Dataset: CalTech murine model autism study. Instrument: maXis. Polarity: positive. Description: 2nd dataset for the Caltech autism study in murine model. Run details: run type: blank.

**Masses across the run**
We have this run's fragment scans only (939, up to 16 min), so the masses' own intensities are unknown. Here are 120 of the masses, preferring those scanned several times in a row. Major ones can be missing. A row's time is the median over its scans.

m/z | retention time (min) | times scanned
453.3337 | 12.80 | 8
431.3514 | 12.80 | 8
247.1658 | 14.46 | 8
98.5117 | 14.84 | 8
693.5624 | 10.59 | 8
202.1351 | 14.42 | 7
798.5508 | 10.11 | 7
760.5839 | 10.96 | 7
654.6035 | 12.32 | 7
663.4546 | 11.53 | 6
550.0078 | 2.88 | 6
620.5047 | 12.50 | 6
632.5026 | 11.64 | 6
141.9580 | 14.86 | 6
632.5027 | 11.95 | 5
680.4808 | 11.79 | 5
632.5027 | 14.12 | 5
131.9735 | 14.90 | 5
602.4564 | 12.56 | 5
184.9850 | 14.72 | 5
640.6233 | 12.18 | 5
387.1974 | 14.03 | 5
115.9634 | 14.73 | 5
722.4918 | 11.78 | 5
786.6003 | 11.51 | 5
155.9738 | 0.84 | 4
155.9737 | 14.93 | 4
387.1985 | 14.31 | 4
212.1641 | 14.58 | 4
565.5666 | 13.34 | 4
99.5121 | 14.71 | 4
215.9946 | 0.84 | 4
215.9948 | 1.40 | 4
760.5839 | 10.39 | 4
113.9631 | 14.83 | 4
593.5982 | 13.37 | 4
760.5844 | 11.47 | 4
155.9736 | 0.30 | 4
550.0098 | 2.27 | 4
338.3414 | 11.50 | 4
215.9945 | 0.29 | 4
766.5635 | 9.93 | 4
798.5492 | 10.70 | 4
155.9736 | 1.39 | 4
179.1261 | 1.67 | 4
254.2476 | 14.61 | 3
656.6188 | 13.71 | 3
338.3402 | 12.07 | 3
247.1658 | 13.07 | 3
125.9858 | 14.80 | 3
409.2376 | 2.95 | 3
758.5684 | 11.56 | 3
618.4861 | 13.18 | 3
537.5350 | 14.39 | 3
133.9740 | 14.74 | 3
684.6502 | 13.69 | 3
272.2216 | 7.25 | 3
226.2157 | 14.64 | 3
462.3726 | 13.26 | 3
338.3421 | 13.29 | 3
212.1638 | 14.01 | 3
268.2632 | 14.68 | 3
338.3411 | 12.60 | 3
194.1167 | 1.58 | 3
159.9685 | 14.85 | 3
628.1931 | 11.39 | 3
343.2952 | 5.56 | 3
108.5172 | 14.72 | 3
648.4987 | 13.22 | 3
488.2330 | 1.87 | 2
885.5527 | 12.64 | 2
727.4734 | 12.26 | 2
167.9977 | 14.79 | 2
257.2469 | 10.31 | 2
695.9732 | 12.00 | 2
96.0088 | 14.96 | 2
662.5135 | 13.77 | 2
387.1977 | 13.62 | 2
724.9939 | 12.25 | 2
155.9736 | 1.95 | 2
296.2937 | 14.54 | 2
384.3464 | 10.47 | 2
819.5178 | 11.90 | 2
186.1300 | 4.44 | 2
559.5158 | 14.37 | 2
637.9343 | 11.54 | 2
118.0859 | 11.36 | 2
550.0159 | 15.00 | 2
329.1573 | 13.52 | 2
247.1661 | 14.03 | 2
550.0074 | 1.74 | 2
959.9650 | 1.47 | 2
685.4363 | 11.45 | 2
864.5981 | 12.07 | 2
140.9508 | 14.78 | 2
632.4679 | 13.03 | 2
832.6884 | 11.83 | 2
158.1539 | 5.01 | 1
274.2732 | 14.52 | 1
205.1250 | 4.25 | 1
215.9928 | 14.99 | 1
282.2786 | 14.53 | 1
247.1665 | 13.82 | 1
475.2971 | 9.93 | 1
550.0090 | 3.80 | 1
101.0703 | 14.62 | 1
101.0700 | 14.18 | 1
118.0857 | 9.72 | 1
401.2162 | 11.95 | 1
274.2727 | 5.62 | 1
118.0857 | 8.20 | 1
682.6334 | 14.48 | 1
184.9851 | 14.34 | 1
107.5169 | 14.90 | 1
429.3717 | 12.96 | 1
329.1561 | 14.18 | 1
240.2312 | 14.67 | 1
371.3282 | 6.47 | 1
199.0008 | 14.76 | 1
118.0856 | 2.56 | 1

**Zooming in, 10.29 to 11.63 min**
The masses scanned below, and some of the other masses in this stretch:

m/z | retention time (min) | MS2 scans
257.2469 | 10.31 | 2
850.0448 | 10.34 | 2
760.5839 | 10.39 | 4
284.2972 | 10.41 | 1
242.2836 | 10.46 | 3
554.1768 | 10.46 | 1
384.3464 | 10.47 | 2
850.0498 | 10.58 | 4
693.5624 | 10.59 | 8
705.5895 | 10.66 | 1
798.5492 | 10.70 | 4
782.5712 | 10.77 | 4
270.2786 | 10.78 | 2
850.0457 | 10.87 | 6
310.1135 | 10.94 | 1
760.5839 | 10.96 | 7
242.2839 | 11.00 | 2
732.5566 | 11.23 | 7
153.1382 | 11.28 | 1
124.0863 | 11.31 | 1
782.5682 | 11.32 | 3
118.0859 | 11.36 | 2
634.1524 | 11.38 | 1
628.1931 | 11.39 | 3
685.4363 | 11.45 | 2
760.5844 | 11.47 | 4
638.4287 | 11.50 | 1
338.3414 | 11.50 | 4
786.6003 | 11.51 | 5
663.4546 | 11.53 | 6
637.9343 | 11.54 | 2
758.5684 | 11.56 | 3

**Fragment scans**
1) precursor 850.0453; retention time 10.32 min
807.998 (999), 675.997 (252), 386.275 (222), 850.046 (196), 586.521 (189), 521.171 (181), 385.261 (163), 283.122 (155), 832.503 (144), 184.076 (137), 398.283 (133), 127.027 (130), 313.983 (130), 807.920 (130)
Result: Precursor loses C3H6 to 807.998.

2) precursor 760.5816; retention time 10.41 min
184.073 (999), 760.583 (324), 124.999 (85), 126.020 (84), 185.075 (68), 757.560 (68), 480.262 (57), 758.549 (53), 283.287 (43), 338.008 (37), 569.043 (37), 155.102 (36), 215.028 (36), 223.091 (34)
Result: Level 3: PC 34:1 | C42H82NO8P | [M+H]+.
Peak assignments: 760.583 C42H83NO8P+ (precursor); 184.073 C5H15NO4P+; 124.999 C2H6O4P+

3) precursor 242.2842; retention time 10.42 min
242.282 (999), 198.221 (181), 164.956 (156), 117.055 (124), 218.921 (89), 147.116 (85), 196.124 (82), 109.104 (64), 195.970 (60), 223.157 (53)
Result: The ion is C16H36N+.

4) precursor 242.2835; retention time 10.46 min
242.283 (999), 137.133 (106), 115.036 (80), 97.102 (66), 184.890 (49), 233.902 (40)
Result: Ion formula probably C16H36N+.

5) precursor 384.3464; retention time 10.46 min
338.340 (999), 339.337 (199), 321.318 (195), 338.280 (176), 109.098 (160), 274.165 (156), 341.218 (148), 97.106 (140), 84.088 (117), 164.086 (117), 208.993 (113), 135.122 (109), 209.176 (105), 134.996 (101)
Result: The ion is C23H46NO3+.

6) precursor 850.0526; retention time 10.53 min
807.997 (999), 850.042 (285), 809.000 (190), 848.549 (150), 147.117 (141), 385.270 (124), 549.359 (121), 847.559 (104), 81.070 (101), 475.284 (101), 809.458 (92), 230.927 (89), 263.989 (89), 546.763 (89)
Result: No annotation.

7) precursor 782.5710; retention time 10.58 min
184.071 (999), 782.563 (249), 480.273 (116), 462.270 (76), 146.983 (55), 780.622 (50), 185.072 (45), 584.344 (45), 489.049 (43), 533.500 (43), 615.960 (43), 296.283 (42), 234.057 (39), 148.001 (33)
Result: Ion formula probably C44H81NO8P+.

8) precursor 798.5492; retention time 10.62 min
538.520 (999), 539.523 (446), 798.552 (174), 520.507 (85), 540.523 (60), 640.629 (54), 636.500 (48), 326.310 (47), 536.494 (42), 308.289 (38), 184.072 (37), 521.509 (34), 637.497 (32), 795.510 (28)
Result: Likely the lipid PI-Cer 34:0;O3 (C40H80NO12P, [M+H]+). Estimated probability 0.72.
Peak assignments: 798.552 C40H81NO12P+ (precursor); 538.520 C34H68NO3+; 520.507 C34H66NO2+

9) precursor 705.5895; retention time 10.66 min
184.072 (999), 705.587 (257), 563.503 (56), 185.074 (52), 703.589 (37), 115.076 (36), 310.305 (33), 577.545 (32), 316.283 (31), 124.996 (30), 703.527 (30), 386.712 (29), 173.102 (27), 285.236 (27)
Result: Fragments are those of a sphingomyelin. Mass fits SM 34:0;O2, C39H81N2O6P, as [M+H]+.
Peak assignments: 705.587 C39H82N2O6P+ (precursor); 184.072 C5H15NO4P+

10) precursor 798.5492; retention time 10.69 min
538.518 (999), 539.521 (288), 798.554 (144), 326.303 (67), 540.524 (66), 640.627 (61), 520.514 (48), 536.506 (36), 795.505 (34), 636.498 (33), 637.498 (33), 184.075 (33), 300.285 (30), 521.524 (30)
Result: Likely the lipid PI-Cer 34:0;O3 (C40H80NO12P, [M+H]+). Estimated probability 0.74.
Peak assignments: 798.554 C40H81NO12P+ (precursor); 538.518 C34H68NO3+; 326.303 C20H40NO2+

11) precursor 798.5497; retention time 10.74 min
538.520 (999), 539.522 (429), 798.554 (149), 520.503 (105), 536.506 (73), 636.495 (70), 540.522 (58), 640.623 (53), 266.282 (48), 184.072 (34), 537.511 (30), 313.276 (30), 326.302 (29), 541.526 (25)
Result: Likely the lipid PI-Cer 34:0;O3 (C40H80NO12P, [M+H]+). Estimated probability 0.73.
Peak assignments: 798.554 C40H81NO12P+ (precursor); 636.495 C34H71NO7P+; 538.520 C34H68NO3+; 536.506 C34H66NO3+; 266.282 C18H36N+

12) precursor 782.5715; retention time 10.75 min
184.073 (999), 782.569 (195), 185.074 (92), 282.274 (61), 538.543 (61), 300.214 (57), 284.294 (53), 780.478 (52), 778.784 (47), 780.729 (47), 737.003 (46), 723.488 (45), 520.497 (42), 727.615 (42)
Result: Likely the lipid PC 36:4 (C44H80NO8P, [M+H]+). Estimated probability 0.74.
Peak assignments: 782.569 C44H81NO8P+ (precursor); 300.214 C16H30NO4+; 284.294 C18H38NO+; 184.073 C5H15NO4P+

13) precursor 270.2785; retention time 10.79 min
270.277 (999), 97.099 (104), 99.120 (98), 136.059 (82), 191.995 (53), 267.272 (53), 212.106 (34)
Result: Ion formula probably C17H36NO+. This scan alone may not settle the call.

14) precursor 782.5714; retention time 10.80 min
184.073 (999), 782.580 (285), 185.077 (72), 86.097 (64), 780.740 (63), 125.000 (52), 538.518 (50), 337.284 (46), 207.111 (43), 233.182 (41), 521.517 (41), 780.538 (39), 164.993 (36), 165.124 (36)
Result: Ion C44H81NO8P+, likely [M+H]+ of C44H80NO8P; structure open. Estimated probability 0.80. Likely class: Glycerophospholipids.
Peak assignments: 538.518 C34H68NO3+; 337.284 C18H42O3P+; 184.073 C5H15NO4P+; 125.000 C2H6O4P+; 86.097 C5H12N+

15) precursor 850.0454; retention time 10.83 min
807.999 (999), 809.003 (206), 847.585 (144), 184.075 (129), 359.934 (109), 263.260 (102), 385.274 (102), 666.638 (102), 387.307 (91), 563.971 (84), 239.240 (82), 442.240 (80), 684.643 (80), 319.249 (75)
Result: Precursor loses C3H6 to 807.999.

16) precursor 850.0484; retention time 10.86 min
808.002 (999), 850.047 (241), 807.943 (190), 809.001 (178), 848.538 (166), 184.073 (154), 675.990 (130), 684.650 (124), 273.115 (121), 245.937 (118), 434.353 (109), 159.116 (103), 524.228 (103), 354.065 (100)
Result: Precursor loses C3H6 to 808.002.

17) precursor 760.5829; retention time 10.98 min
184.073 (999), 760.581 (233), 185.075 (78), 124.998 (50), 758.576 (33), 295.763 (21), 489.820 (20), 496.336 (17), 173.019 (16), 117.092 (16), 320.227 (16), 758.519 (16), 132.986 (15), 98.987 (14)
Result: PC 34:1, C42H82NO8P, [M+H]+; phosphatidylcholine by its class-specific fragments.
Peak assignments: 184.073 C5H15NO4P+

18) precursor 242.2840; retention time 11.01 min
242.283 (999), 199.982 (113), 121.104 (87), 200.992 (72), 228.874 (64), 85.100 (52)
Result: Ion formula probably C16H36N+.

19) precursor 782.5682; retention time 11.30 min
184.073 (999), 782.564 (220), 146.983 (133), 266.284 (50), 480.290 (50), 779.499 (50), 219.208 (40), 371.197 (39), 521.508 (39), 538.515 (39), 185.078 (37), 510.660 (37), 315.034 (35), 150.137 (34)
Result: Likely the lipid PC 36:4 (C44H80NO8P, [M+H]+). Estimated probability 0.78.
Peak assignments: 782.564 C44H81NO8P+ (precursor); 480.290 C26H43NO5P+; 266.284 C18H36N+; 219.208 C16H27+; 184.073 C5H15NO4P+; 146.983 C4H4O4P+

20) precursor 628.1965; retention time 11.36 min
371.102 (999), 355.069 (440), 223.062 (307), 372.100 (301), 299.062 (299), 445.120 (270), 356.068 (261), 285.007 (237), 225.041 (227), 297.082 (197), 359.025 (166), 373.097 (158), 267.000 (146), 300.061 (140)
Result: Likely siloxane background ion. Estimated probability 0.95.

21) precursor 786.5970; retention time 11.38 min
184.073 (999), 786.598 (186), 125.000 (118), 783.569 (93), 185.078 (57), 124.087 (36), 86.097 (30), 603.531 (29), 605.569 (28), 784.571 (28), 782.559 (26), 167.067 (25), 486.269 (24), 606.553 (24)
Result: The ion is C44H85NO8P+. This scan alone may not settle the call. Estimated probability 0.92.
Peak assignments: 786.598 C44H85NO8P+ (precursor); 184.073 C5H15NO4P+; 125.000 C2H6O4P+

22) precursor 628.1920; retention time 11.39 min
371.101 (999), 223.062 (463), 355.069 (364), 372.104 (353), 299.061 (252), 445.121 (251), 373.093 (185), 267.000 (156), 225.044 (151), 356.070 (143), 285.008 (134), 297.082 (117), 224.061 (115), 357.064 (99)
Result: Likely siloxane background ion. Estimated probability 0.95.

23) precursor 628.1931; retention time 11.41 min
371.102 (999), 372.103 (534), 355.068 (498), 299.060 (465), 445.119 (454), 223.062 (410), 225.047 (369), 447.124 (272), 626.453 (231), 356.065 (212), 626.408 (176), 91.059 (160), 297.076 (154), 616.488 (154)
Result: Likely siloxane background ion. Estimated probability 0.95.

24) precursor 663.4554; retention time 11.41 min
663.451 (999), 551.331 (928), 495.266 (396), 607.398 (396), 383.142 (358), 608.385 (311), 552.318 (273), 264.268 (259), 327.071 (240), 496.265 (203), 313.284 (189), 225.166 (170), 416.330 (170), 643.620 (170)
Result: The ion is C42H64O4P+. This scan alone may not settle the call. Much of the strong signal is not assigned to this ion.

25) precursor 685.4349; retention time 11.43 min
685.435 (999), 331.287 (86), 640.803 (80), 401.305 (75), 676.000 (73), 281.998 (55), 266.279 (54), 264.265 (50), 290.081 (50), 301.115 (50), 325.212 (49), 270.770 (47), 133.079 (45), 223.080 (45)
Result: The ion is C42H63NaO4P+. This ion alone may not settle the call.

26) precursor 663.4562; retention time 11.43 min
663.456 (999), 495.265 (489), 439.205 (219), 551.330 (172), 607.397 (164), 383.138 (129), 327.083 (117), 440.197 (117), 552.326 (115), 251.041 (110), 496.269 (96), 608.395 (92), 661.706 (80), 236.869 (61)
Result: Ion C42H64O4P+, likely [M+H]+ of C42H63O4P; structure open. Estimated probability 0.81.
Candidates for C42H63O4P [M+H]+, with the chance of each: 21% Tris(2,4-di-tert-butylphenyl)phosphate, CC(C)(C)c1ccc(OP(=O)(Oc2ccc(C(C)(C)C)cc2C(C)(C)C)Oc2ccc(C(C)(C)C)cc2C(C)(C)C)c(C(C)(C)C)c1; 4% tris(2,6-ditert-butylphenyl) phosphate, CC(C)(C)c1cccc(C(C)(C)C)c1OP(=O)(Oc1c(C(C)(C)C)cccc1C(C)(C)C)Oc1c(C(C)(C)C)cccc1C(C)(C)C; 75% other
Peak assignments: 663.456 C42H64O4P+ (precursor); 551.330 C34H48O4P+; 495.265 C30H40O4P+; 439.205 C26H32O4P+; 383.138 C22H24O4P+

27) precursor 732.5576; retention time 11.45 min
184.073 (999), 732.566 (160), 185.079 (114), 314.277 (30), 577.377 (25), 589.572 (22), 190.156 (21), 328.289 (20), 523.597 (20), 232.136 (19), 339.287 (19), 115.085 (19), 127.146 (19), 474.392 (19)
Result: Ion formula probably C40H79NO8P+. Estimated probability 0.57.
Peak assignments: 184.073 C5H15NO4P+

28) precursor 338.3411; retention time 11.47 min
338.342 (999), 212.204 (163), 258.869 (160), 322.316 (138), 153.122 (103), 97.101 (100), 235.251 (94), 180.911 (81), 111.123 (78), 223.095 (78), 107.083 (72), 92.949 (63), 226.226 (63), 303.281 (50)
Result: The ion is C22H44NO+. This scan alone may not settle the call.

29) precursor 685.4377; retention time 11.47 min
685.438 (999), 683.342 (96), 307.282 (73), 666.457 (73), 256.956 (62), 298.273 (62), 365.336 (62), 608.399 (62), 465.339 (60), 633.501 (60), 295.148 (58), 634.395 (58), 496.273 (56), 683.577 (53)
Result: Appears at about the same time as scan 26, and together they fit one molecule, C42H63O4P, as [M+H]+ there and [M+Na]+ here. The ion is then C42H63NaO4P+.

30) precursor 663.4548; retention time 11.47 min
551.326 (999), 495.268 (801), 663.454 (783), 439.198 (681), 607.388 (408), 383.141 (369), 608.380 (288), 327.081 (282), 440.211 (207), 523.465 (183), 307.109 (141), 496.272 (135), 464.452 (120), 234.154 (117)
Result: [M+H]+ of C42H63O4P; probably Tris(2,4-di-tert-butylphenyl)phosphate, CC(C)(C)c1ccc(OP(=O)(Oc2ccc(C(C)(C)C)cc2C(C)(C)C)Oc2ccc(C(C)(C)C)cc2C(C)(C)C)c(C(C)(C)C)c1 or a near isomer. Estimated probability 0.73.
Candidates for C42H63O4P [M+H]+, with the chance of each: 50% Tris(2,4-di-tert-butylphenyl)phosphate, CC(C)(C)c1ccc(OP(=O)(Oc2ccc(C(C)(C)C)cc2C(C)(C)C)Oc2ccc(C(C)(C)C)cc2C(C)(C)C)c(C(C)(C)C)c1; 4% tris(3,4-ditert-butylphenyl) phosphate, CC(C)(C)c1ccc(OP(=O)(Oc2ccc(C(C)(C)C)c(C(C)(C)C)c2)Oc2ccc(C(C)(C)C)c(C(C)(C)C)c2)cc1C(C)(C)C; 4% tris(2,5-ditert-butylphenyl) phosphate, CC(C)(C)c1ccc(C(C)(C)C)c(OP(=O)(Oc2cc(C(C)(C)C)ccc2C(C)(C)C)Oc2cc(C(C)(C)C)ccc2C(C)(C)C)c1; 3% tris(3,5-ditert-butylphenyl) phosphate, CC(C)(C)c1cc(OP(=O)(Oc2cc(C(C)(C)C)cc(C(C)(C)C)c2)Oc2cc(C(C)(C)C)cc(C(C)(C)C)c2)cc(C(C)(C)C)c1; 39% other
Peak assignments: 663.454 C42H64O4P+ (precursor); 607.388 C38H56O4P+ (C4H8 lost); 551.326 C34H48O4P+; 495.268 C30H40O4P+; 383.141 C22H24O4P+

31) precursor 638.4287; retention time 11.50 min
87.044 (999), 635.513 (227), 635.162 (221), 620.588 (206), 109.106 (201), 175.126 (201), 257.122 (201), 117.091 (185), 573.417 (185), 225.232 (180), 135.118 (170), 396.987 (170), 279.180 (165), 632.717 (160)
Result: Not annotated.

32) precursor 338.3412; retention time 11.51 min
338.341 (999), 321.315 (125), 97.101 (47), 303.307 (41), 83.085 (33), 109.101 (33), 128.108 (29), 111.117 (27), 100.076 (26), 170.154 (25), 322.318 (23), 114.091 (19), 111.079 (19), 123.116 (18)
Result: Ion C22H44NO+, likely [M+H]+ of C22H43NO; structure open. Estimated probability 0.95.
Peak assignments: 338.341 C22H44NO+ (precursor); 321.315 C22H41O+ (NH3 lost); 170.154 C10H20NO+; 128.108 C7H14NO+; 123.116 C9H15+; 114.091 C6H12NO+; 111.117 C8H15+; 109.101 C8H13+; 100.076 C5H10NO+; 97.101 C7H13+; 83.085 C6H11+

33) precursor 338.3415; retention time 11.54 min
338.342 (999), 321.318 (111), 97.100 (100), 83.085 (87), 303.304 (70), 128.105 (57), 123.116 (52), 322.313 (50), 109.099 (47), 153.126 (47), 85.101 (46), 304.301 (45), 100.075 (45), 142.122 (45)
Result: A weak lead: FA 22:1 amide, C22H43NO, [M+H]+.

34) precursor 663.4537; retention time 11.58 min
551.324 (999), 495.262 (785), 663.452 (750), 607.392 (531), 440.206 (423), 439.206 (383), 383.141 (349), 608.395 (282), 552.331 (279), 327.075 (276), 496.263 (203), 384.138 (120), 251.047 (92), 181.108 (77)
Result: Ion formula probably C42H64O4P+. Estimated probability 0.59. Likely class: Organic phosphoric acids and derivatives.
Peak assignments: 663.452 C42H64O4P+ (precursor); 607.392 C38H56O4P+ (C4H8 lost); 551.324 C34H48O4P+; 495.262 C30H40O4P+; 439.206 C26H32O4P+; 383.141 C22H24O4P+; 327.075 C18H16O4P+

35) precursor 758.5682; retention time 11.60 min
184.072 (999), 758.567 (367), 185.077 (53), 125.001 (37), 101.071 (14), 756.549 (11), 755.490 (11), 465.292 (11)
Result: PC 34:2, C42H80NO8P, [M+H]+; phosphatidylcholine by its class-specific fragments.
Peak assignments: 758.567 C42H81NO8P+ (precursor); 184.072 C5H15NO4P+

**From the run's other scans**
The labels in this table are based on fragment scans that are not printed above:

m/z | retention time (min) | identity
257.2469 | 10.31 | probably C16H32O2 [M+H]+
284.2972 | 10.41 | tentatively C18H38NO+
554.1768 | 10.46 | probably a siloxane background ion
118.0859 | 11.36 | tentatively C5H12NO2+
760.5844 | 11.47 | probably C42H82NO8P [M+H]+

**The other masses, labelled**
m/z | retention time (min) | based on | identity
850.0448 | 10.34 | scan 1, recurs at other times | unlabelled (perhaps background, or a peak's tail)
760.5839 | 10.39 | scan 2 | PC 34:1, C42H82NO8P [M+H]+
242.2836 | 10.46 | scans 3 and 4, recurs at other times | probably C16H36N+ (perhaps background, or a peak's tail)
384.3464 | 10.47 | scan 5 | probably C23H46NO3+
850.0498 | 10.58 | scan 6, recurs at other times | unlabelled (perhaps background, or a peak's tail)
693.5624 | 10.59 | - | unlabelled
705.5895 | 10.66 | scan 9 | SM 34:0;O2, C39H81N2O6P [M+H]+
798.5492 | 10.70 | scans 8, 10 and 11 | likely PI-Cer 34:0;O3, C40H80NO12P [M+H]+
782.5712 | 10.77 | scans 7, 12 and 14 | likely PC 36:4, C44H80NO8P [M+H]+
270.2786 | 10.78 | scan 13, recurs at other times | tentatively C17H36NO+ (perhaps background, or a peak's tail)
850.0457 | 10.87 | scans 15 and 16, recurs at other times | unlabelled (perhaps background, or a peak's tail)
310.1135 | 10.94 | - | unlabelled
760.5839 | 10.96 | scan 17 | PC 34:1, C42H82NO8P [M+H]+
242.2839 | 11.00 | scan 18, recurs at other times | tentatively C16H36N+ (perhaps background, or a peak's tail)
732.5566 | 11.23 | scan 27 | tentatively C40H79NO8P+
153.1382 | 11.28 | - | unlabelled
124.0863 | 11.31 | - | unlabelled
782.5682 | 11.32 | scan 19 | likely PC 36:4, C44H80NO8P [M+H]+
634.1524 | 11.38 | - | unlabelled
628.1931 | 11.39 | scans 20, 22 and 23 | probably a siloxane background ion
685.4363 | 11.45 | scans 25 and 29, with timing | probably [M+Na]+ of the molecule that gives 663.4546 (likely Tris(2,4-di-tert-butylphenyl)phosphate or an isomer), usually a lab contaminant
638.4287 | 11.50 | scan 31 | unlabelled
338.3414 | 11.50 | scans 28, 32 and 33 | tentatively FA 22:1 amide, C22H43NO [M+H]+, usually a lab contaminant
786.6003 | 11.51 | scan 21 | probably C44H85NO8P+
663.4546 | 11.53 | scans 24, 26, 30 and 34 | likely Tris(2,4-di-tert-butylphenyl)phosphate or an isomer, C42H63O4P [M+H]+, usually a lab contaminant
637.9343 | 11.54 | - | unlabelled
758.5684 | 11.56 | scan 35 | PC 34:2, C42H80NO8P [M+H]+

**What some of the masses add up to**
- At 11.53 min, 2 masses probably come from one molecule, likely Tris(2,4-di-tert-butylphenyl)phosphate or an isomer (C42H63O4P), usually a lab contaminant: 663.4546 [M+H]+ and 685.4363 [M+Na]+.